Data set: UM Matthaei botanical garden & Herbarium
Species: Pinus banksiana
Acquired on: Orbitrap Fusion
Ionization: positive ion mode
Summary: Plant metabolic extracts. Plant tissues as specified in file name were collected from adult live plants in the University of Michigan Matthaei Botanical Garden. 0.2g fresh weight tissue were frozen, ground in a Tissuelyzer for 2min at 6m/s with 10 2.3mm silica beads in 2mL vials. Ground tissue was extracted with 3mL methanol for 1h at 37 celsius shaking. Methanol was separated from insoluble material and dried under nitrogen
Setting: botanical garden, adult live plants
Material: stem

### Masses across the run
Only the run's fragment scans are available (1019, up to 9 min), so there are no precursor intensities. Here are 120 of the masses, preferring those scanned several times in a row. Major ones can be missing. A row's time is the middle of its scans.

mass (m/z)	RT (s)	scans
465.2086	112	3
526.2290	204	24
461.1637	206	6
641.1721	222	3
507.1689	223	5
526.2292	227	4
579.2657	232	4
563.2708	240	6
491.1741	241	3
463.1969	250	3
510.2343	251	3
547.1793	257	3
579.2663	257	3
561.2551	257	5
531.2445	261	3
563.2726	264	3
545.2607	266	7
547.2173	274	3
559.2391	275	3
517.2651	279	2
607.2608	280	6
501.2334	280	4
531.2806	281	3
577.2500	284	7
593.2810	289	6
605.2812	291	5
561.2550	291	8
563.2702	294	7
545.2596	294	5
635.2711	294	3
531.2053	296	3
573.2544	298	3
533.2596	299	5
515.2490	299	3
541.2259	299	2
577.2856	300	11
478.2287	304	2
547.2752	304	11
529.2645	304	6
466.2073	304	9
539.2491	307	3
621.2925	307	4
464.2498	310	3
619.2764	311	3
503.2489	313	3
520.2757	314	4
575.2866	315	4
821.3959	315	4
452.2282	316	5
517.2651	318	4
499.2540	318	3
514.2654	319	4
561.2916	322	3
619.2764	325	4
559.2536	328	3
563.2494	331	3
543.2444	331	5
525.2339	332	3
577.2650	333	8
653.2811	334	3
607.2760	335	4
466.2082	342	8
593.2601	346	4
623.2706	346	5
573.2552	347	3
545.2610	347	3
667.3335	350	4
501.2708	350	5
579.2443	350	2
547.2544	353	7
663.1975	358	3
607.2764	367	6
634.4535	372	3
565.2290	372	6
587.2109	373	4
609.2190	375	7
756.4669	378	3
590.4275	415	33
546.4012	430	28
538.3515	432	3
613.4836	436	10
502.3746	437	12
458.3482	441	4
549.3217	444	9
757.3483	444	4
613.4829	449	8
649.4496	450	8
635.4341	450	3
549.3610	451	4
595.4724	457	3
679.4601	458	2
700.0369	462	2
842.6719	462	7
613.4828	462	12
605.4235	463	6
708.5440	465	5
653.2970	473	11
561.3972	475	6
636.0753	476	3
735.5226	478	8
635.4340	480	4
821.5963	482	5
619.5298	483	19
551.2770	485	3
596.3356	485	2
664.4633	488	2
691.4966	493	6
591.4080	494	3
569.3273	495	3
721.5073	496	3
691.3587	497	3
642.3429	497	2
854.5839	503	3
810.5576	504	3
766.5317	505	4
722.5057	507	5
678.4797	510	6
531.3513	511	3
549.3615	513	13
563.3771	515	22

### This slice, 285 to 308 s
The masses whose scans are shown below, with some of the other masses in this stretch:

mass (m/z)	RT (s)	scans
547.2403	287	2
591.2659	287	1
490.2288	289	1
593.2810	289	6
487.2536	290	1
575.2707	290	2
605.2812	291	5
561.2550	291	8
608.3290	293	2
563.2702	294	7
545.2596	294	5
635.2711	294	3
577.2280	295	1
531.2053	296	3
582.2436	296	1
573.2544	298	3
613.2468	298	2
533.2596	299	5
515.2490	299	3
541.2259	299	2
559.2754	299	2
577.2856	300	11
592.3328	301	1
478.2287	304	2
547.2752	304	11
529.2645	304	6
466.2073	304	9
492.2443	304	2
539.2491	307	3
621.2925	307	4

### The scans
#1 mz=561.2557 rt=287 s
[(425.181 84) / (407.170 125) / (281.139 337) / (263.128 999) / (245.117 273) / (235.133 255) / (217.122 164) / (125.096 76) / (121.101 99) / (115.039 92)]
Ion C26H41O13+, likely [M+H]+ of C26H40O13; structure open. Estimated probability 0.93.
Peaks:
  115.039 = C5H7O3+
  121.101 = C9H13+
  125.096 = C8H13O+
  217.122 = C14H17O2+
  235.133 = C14H19O3+
  245.117 = C15H17O3+
  263.128 = C15H19O4+
  281.139 = C15H21O5+
  425.181 = C21H29O9+

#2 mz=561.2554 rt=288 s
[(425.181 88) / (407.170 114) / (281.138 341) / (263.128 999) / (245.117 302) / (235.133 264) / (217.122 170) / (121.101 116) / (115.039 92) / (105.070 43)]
Ion C26H41O13+, likely [M+H]+ of C26H40O13; structure open. Estimated probability 0.93.
Peaks:
  105.070 = C8H9+
  115.039 = C5H7O3+
  121.101 = C9H13+
  217.122 = C14H17O2+
  235.133 = C14H19O3+
  245.117 = C15H17O3+
  263.128 = C15H19O4+
  281.138 = C15H21O5+
  425.181 = C21H29O9+

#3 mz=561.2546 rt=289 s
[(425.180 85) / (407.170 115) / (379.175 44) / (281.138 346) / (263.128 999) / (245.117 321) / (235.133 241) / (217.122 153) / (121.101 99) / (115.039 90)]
Ion C26H41O13+, likely [M+H]+ of C26H40O13; structure open. Estimated probability 0.93.
Peaks:
  115.039 = C5H7O3+
  121.101 = C9H13+
  217.122 = C14H17O2+
  235.133 = C14H19O3+
  245.117 = C15H17O3+
  263.128 = C15H19O4+
  281.138 = C15H21O5+
  379.175 = C20H27O7+
  425.180 = C21H29O9+

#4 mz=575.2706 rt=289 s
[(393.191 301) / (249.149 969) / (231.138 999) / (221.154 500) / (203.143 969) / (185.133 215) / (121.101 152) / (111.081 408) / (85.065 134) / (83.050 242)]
Ion C27H43O13+, likely [M+H]+ of C27H42O13; structure open. Estimated probability 0.85.
Peaks:
  83.050 = C5H7O+
  85.065 = C5H9O+
  111.081 = C7H11O+
  121.101 = C9H13+
  185.133 = C14H17+
  203.143 = C14H19O+
  221.154 = C14H21O2+
  231.138 = C15H19O2+
  249.149 = C15H21O3+
  393.191 = C21H29O7+

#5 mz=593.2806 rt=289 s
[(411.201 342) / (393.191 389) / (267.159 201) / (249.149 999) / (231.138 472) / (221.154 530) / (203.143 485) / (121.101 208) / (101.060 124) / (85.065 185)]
Ion C27H45O14+, likely [M+H]+ of C27H44O14; structure open. Estimated probability 0.90.
Peaks:
  85.065 = C5H9O+
  101.060 = C5H9O2+
  121.101 = C9H13+
  203.143 = C14H19O+
  221.154 = C14H21O2+
  231.138 = C15H19O2+
  249.149 = C15H21O3+
  267.159 = C15H23O4+
  411.201 = C21H31O8+

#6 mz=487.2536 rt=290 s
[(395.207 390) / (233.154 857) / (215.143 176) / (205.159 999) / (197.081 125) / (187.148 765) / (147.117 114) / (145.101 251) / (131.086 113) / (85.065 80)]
Best ion formula, uncertain: C24H39O10+. Estimated probability 0.76.
Peaks:
  85.065 = C5H9O+
  131.086 = C10H11+
  145.101 = C11H13+
  147.117 = C11H15+
  187.148 = C14H19+
  197.081 = C10H13O4+
  205.159 = C14H21O+
  215.143 = C15H19O+
  233.154 = C15H21O2+
  395.207 = C21H31O7+

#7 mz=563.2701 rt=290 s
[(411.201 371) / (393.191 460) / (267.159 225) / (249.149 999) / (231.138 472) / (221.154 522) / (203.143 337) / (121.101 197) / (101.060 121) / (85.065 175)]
Ion C26H43O13+, likely [M+H]+ of C26H42O13; structure open. Estimated probability 0.91.
Peaks:
  85.065 = C5H9O+
  101.060 = C5H9O2+
  121.101 = C9H13+
  203.143 = C14H19O+
  221.154 = C14H21O2+
  231.138 = C15H19O2+
  249.149 = C15H21O3+
  267.159 = C15H23O4+
  411.201 = C21H31O8+

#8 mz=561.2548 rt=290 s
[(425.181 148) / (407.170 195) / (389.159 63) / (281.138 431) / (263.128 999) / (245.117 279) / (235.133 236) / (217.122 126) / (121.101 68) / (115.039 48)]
Ion C26H41O13+, likely [M+H]+ of C26H40O13; structure open. Estimated probability 0.93.
Peaks:
  115.039 = C5H7O3+
  121.101 = C9H13+
  217.122 = C14H17O2+
  235.133 = C14H19O3+
  245.117 = C15H17O3+
  263.128 = C15H19O4+
  281.138 = C15H21O5+
  425.181 = C21H29O9+

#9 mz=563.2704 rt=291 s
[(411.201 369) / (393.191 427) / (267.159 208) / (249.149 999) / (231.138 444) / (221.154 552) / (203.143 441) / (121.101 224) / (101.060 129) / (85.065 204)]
Ion C26H43O13+, likely [M+H]+ of C26H42O13; structure open. Estimated probability 0.91.
Peaks:
  85.065 = C5H9O+
  101.060 = C5H9O2+
  121.101 = C9H13+
  203.143 = C14H19O+
  221.154 = C14H21O2+
  231.138 = C15H19O2+
  249.149 = C15H21O3+
  267.159 = C15H23O4+
  411.201 = C21H31O8+

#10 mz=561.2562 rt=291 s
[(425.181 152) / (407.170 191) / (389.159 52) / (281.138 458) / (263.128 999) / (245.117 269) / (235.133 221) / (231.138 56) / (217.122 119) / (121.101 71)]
Ion C26H41O13+, likely [M+H]+ of C26H40O13; structure open. Estimated probability 0.93.
Peaks:
  121.101 = C9H13+
  217.122 = C14H17O2+
  231.138 = C15H19O2+
  235.133 = C14H19O3+
  245.117 = C15H17O3+
  263.128 = C15H19O4+
  281.138 = C15H21O5+
  425.181 = C21H29O9+

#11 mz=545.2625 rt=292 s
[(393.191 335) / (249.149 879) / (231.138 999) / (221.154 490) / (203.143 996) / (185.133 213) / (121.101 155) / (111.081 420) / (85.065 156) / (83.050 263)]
Comes out with scan 7, and the two masses fit one molecule, C26H42O13, as [M+H]+ there and [M+H-H2O]+ here. That would make the ion C26H41O12+.
Peaks:
  83.050 = C5H7O+
  85.065 = C5H9O+
  111.081 = C7H11O+
  121.101 = C9H13+
  185.133 = C14H17+
  203.143 = C14H19O+
  221.154 = C14H21O2+
  231.138 = C15H19O2+
  249.149 = C15H21O3+
  393.191 = C21H29O7+

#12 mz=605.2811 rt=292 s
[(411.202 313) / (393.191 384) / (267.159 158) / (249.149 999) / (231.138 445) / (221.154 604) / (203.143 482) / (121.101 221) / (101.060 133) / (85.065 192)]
Ion C28H45O14+, likely [M+H]+ of C28H44O14; structure open. Estimated probability 0.83.
Peaks:
  85.065 = C5H9O+
  101.060 = C5H9O2+
  121.101 = C9H13+
  203.143 = C14H19O+
  221.154 = C14H21O2+
  231.138 = C15H19O2+
  249.149 = C15H21O3+
  267.159 = C15H23O4+
  393.191 = C21H29O7+
  411.202 = C21H31O8+

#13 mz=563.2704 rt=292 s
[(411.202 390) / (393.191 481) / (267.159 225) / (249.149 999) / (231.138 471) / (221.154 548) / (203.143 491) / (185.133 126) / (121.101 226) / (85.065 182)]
Ion C26H43O13+, likely [M+H]+ of C26H42O13; structure open. Estimated probability 0.91.
Peaks:
  85.065 = C5H9O+
  121.101 = C9H13+
  185.133 = C14H17+
  203.143 = C14H19O+
  221.154 = C14H21O2+
  231.138 = C15H19O2+
  249.149 = C15H21O3+
  267.159 = C15H23O4+
  411.202 = C21H31O8+

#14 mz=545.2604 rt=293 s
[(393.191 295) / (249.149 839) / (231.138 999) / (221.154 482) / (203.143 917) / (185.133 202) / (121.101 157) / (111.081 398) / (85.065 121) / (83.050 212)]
Appears at about the same time as scan 7, and together they fit one molecule, C26H42O13, as [M+H]+ there and [M+H-H2O]+ here. That would make the ion C26H41O12+.
Peaks:
  83.050 = C5H7O+
  85.065 = C5H9O+
  111.081 = C7H11O+
  121.101 = C9H13+
  185.133 = C14H17+
  203.143 = C14H19O+
  221.154 = C14H21O2+
  231.138 = C15H19O2+
  249.149 = C15H21O3+
  393.191 = C21H29O7+

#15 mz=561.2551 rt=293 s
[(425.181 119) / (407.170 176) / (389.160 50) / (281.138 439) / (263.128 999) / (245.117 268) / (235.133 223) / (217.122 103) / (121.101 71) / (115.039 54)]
Ion C26H41O13+, likely [M+H]+ of C26H40O13; structure open. Estimated probability 0.93.
Peaks:
  115.039 = C5H7O3+
  121.101 = C9H13+
  217.122 = C14H17O2+
  235.133 = C14H19O3+
  245.117 = C15H17O3+
  263.128 = C15H19O4+
  281.138 = C15H21O5+
  425.181 = C21H29O9+

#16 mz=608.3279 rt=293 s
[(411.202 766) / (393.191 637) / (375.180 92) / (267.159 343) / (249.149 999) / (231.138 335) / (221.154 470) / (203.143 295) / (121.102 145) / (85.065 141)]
By mass alone: 121.102 C9H13+, 85.065 C5H9O+.

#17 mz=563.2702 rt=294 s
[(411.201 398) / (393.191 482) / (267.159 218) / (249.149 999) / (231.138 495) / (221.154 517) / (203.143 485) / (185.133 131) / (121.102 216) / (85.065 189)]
Ion C26H43O13+, likely [M+H]+ of C26H42O13; structure open. Estimated probability 0.91.
Peaks:
  85.065 = C5H9O+
  121.102 = C9H13+
  185.133 = C14H17+
  203.143 = C14H19O+
  221.154 = C14H21O2+
  231.138 = C15H19O2+
  249.149 = C15H21O3+
  267.159 = C15H23O4+
  411.201 = C21H31O8+

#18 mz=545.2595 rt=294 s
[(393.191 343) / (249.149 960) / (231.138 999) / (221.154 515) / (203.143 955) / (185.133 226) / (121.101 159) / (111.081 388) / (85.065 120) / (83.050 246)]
Appears at about the same time as scan 7, and together they fit one molecule, C26H42O13, as [M+H]+ there and [M+H-H2O]+ here. So this ion is probably C26H41O12+.
Peaks:
  83.050 = C5H7O+
  85.065 = C5H9O+
  111.081 = C7H11O+
  121.101 = C9H13+
  185.133 = C14H17+
  203.143 = C14H19O+
  221.154 = C14H21O2+
  231.138 = C15H19O2+
  249.149 = C15H21O3+
  393.191 = C21H29O7+

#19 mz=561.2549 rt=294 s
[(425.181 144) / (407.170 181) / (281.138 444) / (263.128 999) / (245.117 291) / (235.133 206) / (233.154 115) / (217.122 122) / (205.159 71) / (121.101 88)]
Ion C26H41O13+, likely [M+H]+ of C26H40O13; structure open. Estimated probability 0.93.
Peaks:
  121.101 = C9H13+
  205.159 = C14H21O+
  217.122 = C14H17O2+
  233.154 = C15H21O2+
  235.133 = C14H19O3+
  245.117 = C15H17O3+
  263.128 = C15H19O4+
  281.138 = C15H21O5+
  425.181 = C21H29O9+

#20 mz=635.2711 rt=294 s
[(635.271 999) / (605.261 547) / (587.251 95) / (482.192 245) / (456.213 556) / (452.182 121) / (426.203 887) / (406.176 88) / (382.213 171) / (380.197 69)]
Best ion formula, uncertain: C33H39N4O9+. Estimated probability 0.66.
Peaks:
  380.197 = C22H26N3O3+
  382.213 = C22H28N3O3+
  406.176 = C23H24N3O4+
  426.203 = C23H28N3O5+
  452.182 = C24H26N3O6+
  456.213 = C24H30N3O6+
  482.192 = C25H28N3O7+
  587.251 = C32H35N4O7+
  605.261 = C32H37N4O8+
  635.271 = precursor

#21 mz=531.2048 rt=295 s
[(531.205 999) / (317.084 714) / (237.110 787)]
Composition C22H36NaO13+; not identified further. Estimated probability 0.95.
Peaks:
  237.110 = C11H18NaO4+
  317.084 = C11H18NaO9+
  531.205 = precursor

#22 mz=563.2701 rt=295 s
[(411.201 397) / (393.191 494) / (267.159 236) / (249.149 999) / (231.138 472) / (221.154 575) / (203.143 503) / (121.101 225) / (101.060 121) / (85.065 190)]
Ion C26H43O13+, likely [M+H]+ of C26H42O13; structure open. Estimated probability 0.91.
Peaks:
  85.065 = C5H9O+
  101.060 = C5H9O2+
  121.101 = C9H13+
  203.143 = C14H19O+
  221.154 = C14H21O2+
  231.138 = C15H19O2+
  249.149 = C15H21O3+
  267.159 = C15H23O4+
  411.201 = C21H31O8+

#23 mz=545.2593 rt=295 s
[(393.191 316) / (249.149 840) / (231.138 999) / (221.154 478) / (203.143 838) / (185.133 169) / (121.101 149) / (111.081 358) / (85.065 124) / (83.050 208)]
Comes out with scan 7, and the two masses fit one molecule, C26H42O13, as [M+H]+ there and [M+H-H2O]+ here. So this ion is probably C26H41O12+.
Peaks:
  83.050 = C5H7O+
  85.065 = C5H9O+
  111.081 = C7H11O+
  121.101 = C9H13+
  185.133 = C14H17+
  203.143 = C14H19O+
  221.154 = C14H21O2+
  231.138 = C15H19O2+
  249.149 = C15H21O3+
  393.191 = C21H29O7+

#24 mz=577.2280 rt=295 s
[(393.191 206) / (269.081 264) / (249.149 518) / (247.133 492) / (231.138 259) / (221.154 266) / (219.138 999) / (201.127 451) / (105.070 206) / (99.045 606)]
Composition C29H37O12+; not identified further. Estimated probability 0.92.
Peaks:
  99.045 = C5H7O2+
  105.070 = C8H9+
  201.127 = C14H17O+
  219.138 = C14H19O2+
  221.154 = C14H21O2+
  231.138 = C15H19O2+
  247.133 = C15H19O3+
  249.149 = C15H21O3+
  269.081 = C16H13O4+
  393.191 = C21H29O7+

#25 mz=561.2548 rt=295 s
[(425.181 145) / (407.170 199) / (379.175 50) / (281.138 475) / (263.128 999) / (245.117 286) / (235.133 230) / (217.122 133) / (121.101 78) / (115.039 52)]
Ion C26H41O13+, likely [M+H]+ of C26H40O13; structure open. Estimated probability 0.93.
Peaks:
  115.039 = C5H7O3+
  121.101 = C9H13+
  217.122 = C14H17O2+
  235.133 = C14H19O3+
  245.117 = C15H17O3+
  263.128 = C15H19O4+
  281.138 = C15H21O5+
  379.175 = C20H27O7+
  425.181 = C21H29O9+

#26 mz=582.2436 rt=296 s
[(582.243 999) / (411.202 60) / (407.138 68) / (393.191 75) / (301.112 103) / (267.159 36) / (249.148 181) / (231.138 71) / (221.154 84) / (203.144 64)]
Not annotated.

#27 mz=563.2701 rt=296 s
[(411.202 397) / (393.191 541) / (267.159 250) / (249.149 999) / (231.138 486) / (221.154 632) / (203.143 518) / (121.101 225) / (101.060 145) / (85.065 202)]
Ion C26H43O13+, likely [M+H]+ of C26H42O13; structure open. Estimated probability 0.91.
Peaks:
  85.065 = C5H9O+
  101.060 = C5H9O2+
  121.101 = C9H13+
  203.143 = C14H19O+
  221.154 = C14H21O2+
  231.138 = C15H19O2+
  249.149 = C15H21O3+
  267.159 = C15H23O4+
  411.202 = C21H31O8+

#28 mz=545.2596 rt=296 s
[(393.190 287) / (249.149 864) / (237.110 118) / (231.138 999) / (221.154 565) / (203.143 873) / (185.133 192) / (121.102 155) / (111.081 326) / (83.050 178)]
Appears at about the same time as scan 7, and the two masses fit one molecule, C26H42O13, as [M+H]+ there and [M+H-H2O]+ here. So this ion is probably C26H41O12+.
Peaks:
  83.050 = C5H7O+
  111.081 = C7H11O+
  121.102 = C9H13+
  185.133 = C14H17+
  203.143 = C14H19O+
  221.154 = C14H21O2+
  231.138 = C15H19O2+
  249.149 = C15H21O3+
  393.190 = C21H29O7+

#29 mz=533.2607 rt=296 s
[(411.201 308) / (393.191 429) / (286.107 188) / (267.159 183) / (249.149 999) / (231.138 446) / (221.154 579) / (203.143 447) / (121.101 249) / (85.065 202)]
Ion C25H41O12+, likely [M+H]+ of C25H40O12; structure open. Estimated probability 0.93.
Peaks:
  85.065 = C5H9O+
  121.101 = C9H13+
  203.143 = C14H19O+
  221.154 = C14H21O2+
  231.138 = C15H19O2+
  249.149 = C15H21O3+
  267.159 = C15H23O4+
  411.201 = C21H31O8+

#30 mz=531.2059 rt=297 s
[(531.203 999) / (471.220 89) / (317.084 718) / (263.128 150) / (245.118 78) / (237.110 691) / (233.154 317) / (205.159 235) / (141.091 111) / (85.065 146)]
Composition C22H36NaO13+; not identified further. This scan alone may not settle the call. Estimated probability 0.93.
Peaks:
  85.065 = C5H9O+
  141.091 = C8H13O2+
  205.159 = C14H21O+
  233.154 = C15H21O2+
  237.110 = C11H18NaO4+
  245.118 = C15H17O3+
  263.128 = C15H19O4+
  317.084 = C11H18NaO9+
  531.203 = precursor

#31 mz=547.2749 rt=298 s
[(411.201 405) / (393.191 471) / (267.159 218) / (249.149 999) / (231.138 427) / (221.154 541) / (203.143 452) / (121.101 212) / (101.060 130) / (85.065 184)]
Ion C26H43O12+, likely [M+H]+ of C26H42O12; structure open. Estimated probability 0.76.
Peaks:
  85.065 = C5H9O+
  101.060 = C5H9O2+
  121.101 = C9H13+
  203.143 = C14H19O+
  221.154 = C14H21O2+
  231.138 = C15H19O2+
  249.149 = C15H21O3+
  267.159 = C15H23O4+
  411.201 = C21H31O8+

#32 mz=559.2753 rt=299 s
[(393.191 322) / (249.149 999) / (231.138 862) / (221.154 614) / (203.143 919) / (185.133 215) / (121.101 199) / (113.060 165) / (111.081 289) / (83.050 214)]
Composition C27H43O12+; not identified further. Estimated probability 0.96.
Peaks:
  83.050 = C5H7O+
  111.081 = C7H11O+
  113.060 = C6H9O2+
  121.101 = C9H13+
  185.133 = C14H17+
  203.143 = C14H19O+
  221.154 = C14H21O2+
  231.138 = C15H19O2+
  249.149 = C15H21O3+
  393.191 = C21H29O7+

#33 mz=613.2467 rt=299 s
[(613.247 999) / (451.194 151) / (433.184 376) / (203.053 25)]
Ion C27H42NaO14+, likely [M+Na]+ of C27H42O14; structure open. Estimated probability 0.99.
Peaks:
  203.053 = C6H12NaO6+
  433.184 = C21H30NaO8+
  451.194 = C21H32NaO9+
  613.247 = precursor

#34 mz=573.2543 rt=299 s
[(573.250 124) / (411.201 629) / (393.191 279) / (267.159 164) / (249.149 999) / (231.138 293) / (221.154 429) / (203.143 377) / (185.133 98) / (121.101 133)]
Composition C27H41O13+; not identified further. Estimated probability 0.95.
Peaks:
  121.101 = C9H13+
  185.133 = C14H17+
  203.143 = C14H19O+
  221.154 = C14H21O2+
  231.138 = C15H19O2+
  249.149 = C15H21O3+
  267.159 = C15H23O4+
  393.191 = C21H29O7+
  411.201 = C21H31O8+
  573.250 = precursor

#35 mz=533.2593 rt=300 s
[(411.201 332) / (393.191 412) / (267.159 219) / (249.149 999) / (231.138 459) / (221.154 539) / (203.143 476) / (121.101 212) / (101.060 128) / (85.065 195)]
Ion C25H41O12+, likely [M+H]+ of C25H40O12; structure open. Estimated probability 0.93.
Peaks:
  85.065 = C5H9O+
  101.060 = C5H9O2+
  121.101 = C9H13+
  203.143 = C14H19O+
  221.154 = C14H21O2+
  231.138 = C15H19O2+
  249.149 = C15H21O3+
  267.159 = C15H23O4+
  411.201 = C21H31O8+

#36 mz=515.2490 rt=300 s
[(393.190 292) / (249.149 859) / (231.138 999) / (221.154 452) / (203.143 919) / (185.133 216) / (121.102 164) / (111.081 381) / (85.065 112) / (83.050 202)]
Appears at about the same time as scan 29, and together they fit one molecule, C25H40O12, as [M+H]+ there and [M+H-H2O]+ here. The ion is then C25H39O11+.
Peaks:
  83.050 = C5H7O+
  85.065 = C5H9O+
  111.081 = C7H11O+
  121.102 = C9H13+
  185.133 = C14H17+
  203.143 = C14H19O+
  221.154 = C14H21O2+
  231.138 = C15H19O2+
  249.149 = C15H21O3+
  393.190 = C21H29O7+

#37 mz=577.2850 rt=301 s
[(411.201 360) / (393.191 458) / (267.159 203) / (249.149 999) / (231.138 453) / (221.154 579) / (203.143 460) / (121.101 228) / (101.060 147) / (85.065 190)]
Best ion formula, uncertain: C27H45O13+. Estimated probability 0.59.
Peaks:
  85.065 = C5H9O+
  101.060 = C5H9O2+
  121.101 = C9H13+
  203.143 = C14H19O+
  221.154 = C14H21O2+
  231.138 = C15H19O2+
  249.149 = C15H21O3+
  267.159 = C15H23O4+
  411.201 = C21H31O8+

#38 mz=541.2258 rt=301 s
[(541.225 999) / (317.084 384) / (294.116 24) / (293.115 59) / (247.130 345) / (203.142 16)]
Ion C24H38NaO12+, likely [M+Na]+ of C24H38O12; structure open. Estimated probability 1.00.
Ranked candidates for C24H38O12 [M+Na]+:
  CC(=O)C=CC12OC1(C)CC(OC1OC(COC3OCC(O)(CO)C3O)C(O)C(O)C1O)CC2(C)C: 0.05
  CC(=O)C=CC1=C(C)C(OC2(C3OCC(O)(CO)C3O)OC(CO)C(O)C(O)C2O)C(O)CC1(C)C: 0.05
  something else: 0.90
Peaks:
  203.142 = C12H20NaO+
  247.130 = C13H20NaO3+
  317.084 = C11H18NaO9+
  541.225 = precursor

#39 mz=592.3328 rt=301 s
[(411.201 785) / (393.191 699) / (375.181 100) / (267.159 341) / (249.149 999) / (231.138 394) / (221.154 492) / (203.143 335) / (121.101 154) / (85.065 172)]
By mass alone: 121.101 C9H13+, 85.065 C5H9O+.

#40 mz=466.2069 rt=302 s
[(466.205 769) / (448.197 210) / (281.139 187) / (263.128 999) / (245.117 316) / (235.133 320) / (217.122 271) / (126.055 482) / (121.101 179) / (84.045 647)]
Composition C23H32NO9+; not identified further. Estimated probability 0.93.
Peaks:
  84.045 = C4H6NO+
  121.101 = C9H13+
  126.055 = C6H8NO2+
  217.122 = C14H17O2+
  235.133 = C14H19O3+
  245.117 = C15H17O3+
  263.128 = C15H19O4+
  281.139 = C15H21O5+
  448.197 = C23H30NO8+
  466.205 = precursor

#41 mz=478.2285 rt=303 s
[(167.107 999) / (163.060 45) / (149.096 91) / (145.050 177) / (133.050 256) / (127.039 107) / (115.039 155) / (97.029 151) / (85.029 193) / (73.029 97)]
Ion C21H36NO11+, likely [M+NH4]+ of C21H32O11; structure open. Estimated probability 1.00.
Ranked candidates for C21H32O11 [M+NH4]+:
  C=C(C)C1CC=C(C(=O)OC2OC(COC3OCC(O)C(O)C3O)C(O)C(O)C2O)CC1: 0.05
  CC1(C)C2CC=C(C(=O)OC3OC(COC4OCC(O)C(O)C4O)C(O)C(O)C3O)C1C2: 0.05
  something else: 0.90
Peaks:
  73.029 = C3H5O2+
  85.029 = C4H5O2+
  97.029 = C5H5O2+
  115.039 = C5H7O3+
  127.039 = C6H7O3+
  133.050 = C5H9O4+
  145.050 = C6H9O4+
  149.096 = C10H13O+
  163.060 = C6H11O5+
  167.107 = C10H15O2+

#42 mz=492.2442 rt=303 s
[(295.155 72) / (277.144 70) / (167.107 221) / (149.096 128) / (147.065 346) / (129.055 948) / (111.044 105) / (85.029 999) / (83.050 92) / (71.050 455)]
Ion C22H38NO11+, likely [M+NH4]+ of C22H34O11; structure open. Estimated probability 0.99. Likely class: Organooxygen compounds.
Peaks:
  71.050 = C4H7O+
  83.050 = C5H7O+
  85.029 = C4H5O2+
  111.044 = C6H7O2+
  129.055 = C6H9O3+
  147.065 = C6H11O4+
  149.096 = C10H13O+
  167.107 = C10H15O2+
  295.155 = C16H23O5+

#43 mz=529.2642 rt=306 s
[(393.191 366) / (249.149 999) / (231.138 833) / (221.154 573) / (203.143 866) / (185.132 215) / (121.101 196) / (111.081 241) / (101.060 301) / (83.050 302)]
Comes out with scan 31, and together they fit one molecule, C26H42O12, as [M+H]+ there and [M+H-H2O]+ here. The ion is then C26H41O11+.
Peaks:
  83.050 = C5H7O+
  101.060 = C5H9O2+
  111.081 = C7H11O+
  121.101 = C9H13+
  185.132 = C14H17+
  203.143 = C14H19O+
  221.154 = C14H21O2+
  231.138 = C15H19O2+
  249.149 = C15H21O3+
  393.191 = C21H29O7+

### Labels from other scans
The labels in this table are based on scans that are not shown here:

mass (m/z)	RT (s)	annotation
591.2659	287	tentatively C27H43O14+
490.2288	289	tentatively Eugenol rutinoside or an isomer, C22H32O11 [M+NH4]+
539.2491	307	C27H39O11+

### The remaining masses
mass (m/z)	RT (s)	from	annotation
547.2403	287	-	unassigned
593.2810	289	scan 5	probably C27H44O14 [M+H]+
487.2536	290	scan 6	tentatively C24H39O10+
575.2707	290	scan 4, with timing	probably [M+H-H2O]+ of the molecule that gives 593.2810 (C27H44O14)
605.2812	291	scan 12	probably C28H44O14 [M+H]+
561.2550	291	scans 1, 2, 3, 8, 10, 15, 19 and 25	probably C26H40O13 [M+H]+
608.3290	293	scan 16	unassigned
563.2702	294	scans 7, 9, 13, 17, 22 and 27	probably C26H42O13 [M+H]+
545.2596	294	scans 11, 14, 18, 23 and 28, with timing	probably [M+H-H2O]+ of the molecule that gives 563.2702 (C26H42O13)
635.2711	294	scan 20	tentatively C33H39N4O9+
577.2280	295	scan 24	C29H37O12+
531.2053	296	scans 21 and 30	C22H36NaO13+
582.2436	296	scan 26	unassigned
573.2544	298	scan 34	C27H41O13+
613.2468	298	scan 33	probably C27H42O14 [M+Na]+
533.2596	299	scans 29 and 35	probably C25H40O12 [M+H]+
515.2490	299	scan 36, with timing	probably [M+H-H2O]+ of the molecule that gives 533.2596 (C25H40O12)
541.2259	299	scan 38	probably C24H38O12 [M+Na]+
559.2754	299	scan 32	C27H43O12+
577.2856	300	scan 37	tentatively C27H45O13+
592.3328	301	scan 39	unassigned
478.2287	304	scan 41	probably C21H32O11 [M+NH4]+
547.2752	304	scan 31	probably C26H42O12 [M+H]+
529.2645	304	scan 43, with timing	probably [M+H-H2O]+ of the molecule that gives 547.2752 (C26H42O12)
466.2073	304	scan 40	C23H32NO9+
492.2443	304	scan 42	probably C22H34O11 [M+NH4]+
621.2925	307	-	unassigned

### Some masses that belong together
- At 289 s, 2 masses probably come from one molecule, C27H44O14: 593.2810 [M+H]+ and 575.2707 [M+H-H2O]+.
- At 294 s, 2 masses probably come from one molecule, C26H42O13: 563.2702 [M+H]+ and 545.2596 [M+H-H2O]+.
- At 299 s, 2 masses probably come from one molecule, C25H40O12: 533.2596 [M+H]+ and 515.2490 [M+H-H2O]+.
- At 304 s, 2 masses probably come from one molecule, C26H42O12: 547.2752 [M+H]+ and 529.2645 [M+H-H2O]+.